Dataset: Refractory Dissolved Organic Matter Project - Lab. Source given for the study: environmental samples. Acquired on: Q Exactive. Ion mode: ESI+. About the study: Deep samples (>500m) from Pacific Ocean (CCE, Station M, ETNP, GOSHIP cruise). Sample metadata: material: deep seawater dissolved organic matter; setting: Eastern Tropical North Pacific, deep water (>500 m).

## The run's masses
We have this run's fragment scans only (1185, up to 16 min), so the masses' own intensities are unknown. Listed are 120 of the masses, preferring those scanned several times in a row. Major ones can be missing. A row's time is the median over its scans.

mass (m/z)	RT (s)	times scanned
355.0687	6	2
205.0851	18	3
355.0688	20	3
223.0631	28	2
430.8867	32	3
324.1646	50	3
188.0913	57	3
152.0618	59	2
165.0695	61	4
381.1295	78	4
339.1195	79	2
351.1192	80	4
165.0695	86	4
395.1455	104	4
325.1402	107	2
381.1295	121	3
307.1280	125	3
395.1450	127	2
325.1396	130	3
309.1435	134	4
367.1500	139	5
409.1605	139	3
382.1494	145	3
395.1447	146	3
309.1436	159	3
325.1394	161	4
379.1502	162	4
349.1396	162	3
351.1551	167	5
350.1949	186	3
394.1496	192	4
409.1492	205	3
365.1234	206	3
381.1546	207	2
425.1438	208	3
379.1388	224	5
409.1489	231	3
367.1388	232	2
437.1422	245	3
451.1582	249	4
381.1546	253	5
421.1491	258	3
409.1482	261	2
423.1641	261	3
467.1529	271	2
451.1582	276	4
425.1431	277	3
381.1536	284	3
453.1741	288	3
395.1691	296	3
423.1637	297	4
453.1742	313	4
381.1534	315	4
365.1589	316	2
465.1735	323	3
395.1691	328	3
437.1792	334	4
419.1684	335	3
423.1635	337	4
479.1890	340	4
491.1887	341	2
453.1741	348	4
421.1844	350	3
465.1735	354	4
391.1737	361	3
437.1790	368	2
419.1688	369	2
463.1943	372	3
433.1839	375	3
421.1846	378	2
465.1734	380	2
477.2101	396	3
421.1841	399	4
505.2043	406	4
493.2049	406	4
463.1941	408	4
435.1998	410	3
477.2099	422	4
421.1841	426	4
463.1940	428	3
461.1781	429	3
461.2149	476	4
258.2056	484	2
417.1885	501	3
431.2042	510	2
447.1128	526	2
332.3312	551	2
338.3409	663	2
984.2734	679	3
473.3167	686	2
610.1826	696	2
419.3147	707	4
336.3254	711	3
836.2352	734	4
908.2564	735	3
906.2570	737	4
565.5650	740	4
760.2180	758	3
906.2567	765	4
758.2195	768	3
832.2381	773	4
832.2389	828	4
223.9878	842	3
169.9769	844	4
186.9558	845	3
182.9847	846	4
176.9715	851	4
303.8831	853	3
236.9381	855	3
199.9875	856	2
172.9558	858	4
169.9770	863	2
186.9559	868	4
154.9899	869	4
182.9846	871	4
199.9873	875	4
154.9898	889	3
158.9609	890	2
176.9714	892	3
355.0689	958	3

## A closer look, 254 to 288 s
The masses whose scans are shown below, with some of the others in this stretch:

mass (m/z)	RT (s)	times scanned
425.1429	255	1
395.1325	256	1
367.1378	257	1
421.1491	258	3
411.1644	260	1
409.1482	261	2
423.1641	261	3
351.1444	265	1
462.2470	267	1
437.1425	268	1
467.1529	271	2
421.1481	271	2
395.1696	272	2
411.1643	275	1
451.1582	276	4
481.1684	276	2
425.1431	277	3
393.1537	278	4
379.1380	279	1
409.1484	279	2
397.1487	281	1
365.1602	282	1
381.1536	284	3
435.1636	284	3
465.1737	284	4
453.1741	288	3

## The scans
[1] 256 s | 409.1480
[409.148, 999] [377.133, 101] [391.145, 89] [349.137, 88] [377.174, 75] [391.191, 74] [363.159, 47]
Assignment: Ion formula probably C20H25O9+. This scan alone may not settle the call.

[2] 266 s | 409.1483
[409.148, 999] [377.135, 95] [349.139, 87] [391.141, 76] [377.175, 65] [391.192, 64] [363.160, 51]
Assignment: Ion formula C20H25O9+; adduct and structure open. This scan alone may not settle the call.

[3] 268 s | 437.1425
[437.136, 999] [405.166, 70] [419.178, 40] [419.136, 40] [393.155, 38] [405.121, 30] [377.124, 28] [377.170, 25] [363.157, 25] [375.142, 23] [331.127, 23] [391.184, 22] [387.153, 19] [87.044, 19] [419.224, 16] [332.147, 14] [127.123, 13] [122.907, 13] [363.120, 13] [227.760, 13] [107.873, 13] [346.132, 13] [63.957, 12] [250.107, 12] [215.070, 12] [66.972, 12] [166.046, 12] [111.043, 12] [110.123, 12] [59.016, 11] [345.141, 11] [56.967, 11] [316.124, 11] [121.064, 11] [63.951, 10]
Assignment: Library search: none. No formula scored well. Small ions: 127.123 C7H15N2+, 87.044 C4H7O2+.

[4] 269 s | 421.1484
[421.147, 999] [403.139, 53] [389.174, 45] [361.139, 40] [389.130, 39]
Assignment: Ion formula C21H25O9+; adduct and structure open. This scan alone may not settle the call.

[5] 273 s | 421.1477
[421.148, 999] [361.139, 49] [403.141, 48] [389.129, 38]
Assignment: Ion formula probably C21H25O9+. This scan alone may not settle the call.

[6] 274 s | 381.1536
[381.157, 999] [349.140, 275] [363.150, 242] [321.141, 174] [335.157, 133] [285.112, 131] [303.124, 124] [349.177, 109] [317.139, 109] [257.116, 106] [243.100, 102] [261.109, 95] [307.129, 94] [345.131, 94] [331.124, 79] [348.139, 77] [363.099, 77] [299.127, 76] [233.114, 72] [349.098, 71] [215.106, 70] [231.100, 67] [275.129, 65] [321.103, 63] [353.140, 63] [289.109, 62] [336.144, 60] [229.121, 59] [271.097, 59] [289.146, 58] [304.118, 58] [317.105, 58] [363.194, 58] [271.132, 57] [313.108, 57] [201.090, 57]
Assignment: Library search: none. No formula scored well. Precursor loses 2 H2O to 345.131, C6H12O6 to 201.090.

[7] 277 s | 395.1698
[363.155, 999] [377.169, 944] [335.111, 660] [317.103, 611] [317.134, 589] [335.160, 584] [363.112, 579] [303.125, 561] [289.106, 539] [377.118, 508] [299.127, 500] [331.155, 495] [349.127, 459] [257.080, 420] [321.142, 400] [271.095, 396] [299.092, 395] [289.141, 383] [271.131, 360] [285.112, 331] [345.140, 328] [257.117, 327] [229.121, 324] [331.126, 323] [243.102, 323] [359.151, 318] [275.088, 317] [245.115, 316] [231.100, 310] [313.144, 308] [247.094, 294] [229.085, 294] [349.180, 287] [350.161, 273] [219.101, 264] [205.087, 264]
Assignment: Ion C20H27O8+, likely [M+H]+ of C20H26O8; structure open.

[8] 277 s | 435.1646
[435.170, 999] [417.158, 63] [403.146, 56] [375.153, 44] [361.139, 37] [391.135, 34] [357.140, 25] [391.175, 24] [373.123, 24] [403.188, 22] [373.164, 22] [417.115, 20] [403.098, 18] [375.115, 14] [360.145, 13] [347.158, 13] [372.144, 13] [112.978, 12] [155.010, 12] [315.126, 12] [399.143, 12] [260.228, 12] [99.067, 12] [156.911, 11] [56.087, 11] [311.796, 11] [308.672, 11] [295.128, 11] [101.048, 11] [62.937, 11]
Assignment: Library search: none. No formula scored well. Precursor loses 2 H2O to 399.143, CO2 to 391.175.

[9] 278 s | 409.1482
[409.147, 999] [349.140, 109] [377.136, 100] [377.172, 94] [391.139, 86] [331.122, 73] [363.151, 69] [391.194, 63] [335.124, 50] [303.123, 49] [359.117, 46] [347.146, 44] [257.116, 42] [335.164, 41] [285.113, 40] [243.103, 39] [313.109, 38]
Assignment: Ion formula C20H25O9+; adduct and structure open. This scan alone may not settle the call.

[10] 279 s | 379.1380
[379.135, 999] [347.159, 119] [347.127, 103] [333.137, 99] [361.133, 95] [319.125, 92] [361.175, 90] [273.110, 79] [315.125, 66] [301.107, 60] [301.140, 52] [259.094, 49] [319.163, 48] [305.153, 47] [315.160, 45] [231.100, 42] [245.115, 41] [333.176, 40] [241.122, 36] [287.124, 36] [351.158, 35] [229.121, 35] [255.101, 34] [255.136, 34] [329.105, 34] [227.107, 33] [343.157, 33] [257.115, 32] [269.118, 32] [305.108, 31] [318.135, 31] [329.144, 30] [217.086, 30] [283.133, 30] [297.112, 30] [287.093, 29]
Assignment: Ion formula C19H23O8+; adduct and structure open. This scan alone may not settle the call.

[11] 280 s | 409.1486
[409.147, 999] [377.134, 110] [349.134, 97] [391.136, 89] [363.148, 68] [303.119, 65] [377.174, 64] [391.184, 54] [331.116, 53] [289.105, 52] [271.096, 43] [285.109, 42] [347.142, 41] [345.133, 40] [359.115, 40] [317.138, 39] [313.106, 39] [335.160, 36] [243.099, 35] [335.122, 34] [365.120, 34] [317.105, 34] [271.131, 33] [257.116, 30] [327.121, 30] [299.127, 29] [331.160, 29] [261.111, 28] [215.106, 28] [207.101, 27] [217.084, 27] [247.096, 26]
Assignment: Ion formula probably C20H25O9+.

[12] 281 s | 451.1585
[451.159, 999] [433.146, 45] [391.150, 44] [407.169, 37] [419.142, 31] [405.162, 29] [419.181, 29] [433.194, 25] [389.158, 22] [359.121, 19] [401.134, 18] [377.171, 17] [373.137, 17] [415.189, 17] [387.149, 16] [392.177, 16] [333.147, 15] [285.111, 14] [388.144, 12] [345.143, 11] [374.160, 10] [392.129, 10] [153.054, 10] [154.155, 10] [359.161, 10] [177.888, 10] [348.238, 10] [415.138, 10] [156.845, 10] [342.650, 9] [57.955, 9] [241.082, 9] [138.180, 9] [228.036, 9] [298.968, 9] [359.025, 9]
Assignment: Ion formula C22H27O10+; adduct and structure open. This scan alone may not settle the call.

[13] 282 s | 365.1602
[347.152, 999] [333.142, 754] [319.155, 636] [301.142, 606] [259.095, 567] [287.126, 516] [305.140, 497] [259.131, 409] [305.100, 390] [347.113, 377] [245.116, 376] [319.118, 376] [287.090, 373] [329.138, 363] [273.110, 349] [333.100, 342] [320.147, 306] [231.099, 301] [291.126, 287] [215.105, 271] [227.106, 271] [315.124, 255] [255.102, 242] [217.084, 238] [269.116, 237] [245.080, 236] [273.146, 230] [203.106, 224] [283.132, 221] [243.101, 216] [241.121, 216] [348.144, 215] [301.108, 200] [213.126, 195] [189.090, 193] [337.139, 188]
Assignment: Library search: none. No formula scored well. Precursor loses 2 H2O to 329.138, CH2O2 to 319.155, C2H6O to 319.118, C2H4O2 to 305.140.

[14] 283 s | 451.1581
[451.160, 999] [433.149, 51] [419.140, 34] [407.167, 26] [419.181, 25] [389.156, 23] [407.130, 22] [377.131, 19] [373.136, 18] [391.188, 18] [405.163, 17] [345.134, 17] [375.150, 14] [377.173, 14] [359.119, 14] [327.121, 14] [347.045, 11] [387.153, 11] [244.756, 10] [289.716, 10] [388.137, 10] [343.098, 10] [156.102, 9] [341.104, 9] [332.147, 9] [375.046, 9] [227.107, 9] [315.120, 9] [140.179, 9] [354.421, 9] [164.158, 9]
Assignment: Ion formula C22H27O10+; adduct and structure open. This scan alone may not settle the call.

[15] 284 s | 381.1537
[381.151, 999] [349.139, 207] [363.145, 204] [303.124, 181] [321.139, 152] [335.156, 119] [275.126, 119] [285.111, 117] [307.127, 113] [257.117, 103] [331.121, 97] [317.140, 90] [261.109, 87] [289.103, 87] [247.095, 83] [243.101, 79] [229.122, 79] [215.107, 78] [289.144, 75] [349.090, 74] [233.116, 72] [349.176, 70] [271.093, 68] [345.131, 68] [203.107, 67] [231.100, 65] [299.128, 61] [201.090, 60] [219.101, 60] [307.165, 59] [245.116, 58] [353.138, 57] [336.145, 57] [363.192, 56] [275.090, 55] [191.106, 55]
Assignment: Ion C19H25O8+, likely [M+H]+ of C19H24O8; structure open.

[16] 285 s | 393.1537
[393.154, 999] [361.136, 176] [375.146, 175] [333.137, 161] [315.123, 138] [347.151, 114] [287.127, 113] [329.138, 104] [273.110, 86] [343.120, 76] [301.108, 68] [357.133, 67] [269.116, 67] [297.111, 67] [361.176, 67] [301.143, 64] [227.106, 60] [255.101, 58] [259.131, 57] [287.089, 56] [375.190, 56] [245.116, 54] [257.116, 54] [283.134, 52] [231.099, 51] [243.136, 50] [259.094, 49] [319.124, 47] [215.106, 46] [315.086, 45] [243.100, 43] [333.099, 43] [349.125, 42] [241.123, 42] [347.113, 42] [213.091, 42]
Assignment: Ion C20H25O8+, likely [M+H]+ of C20H24O8; structure open.

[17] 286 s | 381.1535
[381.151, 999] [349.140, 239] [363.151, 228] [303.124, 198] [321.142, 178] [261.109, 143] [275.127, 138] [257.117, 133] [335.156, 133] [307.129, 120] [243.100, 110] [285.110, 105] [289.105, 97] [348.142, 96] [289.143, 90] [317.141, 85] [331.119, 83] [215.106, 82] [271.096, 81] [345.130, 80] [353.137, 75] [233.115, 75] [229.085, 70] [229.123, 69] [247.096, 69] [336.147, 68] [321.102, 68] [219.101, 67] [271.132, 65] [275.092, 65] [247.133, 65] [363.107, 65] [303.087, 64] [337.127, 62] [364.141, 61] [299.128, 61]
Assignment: Ion C19H25O8+, likely [M+H]+ of C19H24O8; structure open.

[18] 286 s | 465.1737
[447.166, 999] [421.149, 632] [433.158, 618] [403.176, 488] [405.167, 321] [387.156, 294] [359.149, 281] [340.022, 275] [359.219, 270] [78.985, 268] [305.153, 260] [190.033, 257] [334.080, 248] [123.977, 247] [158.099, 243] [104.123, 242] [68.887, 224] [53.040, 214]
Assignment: Ion formula probably C23H29O10+. This scan alone may not settle the call.

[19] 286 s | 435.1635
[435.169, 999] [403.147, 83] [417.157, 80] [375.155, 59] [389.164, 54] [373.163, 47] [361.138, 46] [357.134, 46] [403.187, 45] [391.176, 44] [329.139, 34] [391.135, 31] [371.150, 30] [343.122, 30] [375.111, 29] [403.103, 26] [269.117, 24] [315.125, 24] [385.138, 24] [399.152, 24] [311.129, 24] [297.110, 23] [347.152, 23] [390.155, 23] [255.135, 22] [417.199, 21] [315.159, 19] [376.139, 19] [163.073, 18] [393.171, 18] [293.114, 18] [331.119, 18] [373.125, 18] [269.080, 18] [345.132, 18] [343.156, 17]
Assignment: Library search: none. No formula scored well.

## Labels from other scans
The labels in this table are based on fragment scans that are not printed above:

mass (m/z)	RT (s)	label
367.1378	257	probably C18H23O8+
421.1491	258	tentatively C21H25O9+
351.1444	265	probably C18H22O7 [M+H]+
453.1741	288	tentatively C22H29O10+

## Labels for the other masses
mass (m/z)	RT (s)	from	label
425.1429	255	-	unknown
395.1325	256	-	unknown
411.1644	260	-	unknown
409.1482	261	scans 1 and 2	tentatively C20H25O9+
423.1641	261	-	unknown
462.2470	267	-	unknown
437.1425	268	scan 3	unknown
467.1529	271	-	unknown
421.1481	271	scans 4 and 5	probably C21H25O9+
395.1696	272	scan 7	probably C20H26O8 [M+H]+
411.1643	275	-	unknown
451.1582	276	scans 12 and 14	probably C22H27O10+
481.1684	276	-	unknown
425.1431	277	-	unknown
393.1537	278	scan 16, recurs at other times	probably C20H24O8 [M+H]+ (perhaps background, or a peak's tail)
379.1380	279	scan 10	probably C19H23O8+
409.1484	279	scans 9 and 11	probably C20H25O9+
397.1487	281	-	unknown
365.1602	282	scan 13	unknown
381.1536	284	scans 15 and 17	probably C19H24O8 [M+H]+
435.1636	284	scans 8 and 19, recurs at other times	unknown (perhaps background, or a peak's tail)
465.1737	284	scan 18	tentatively C23H29O10+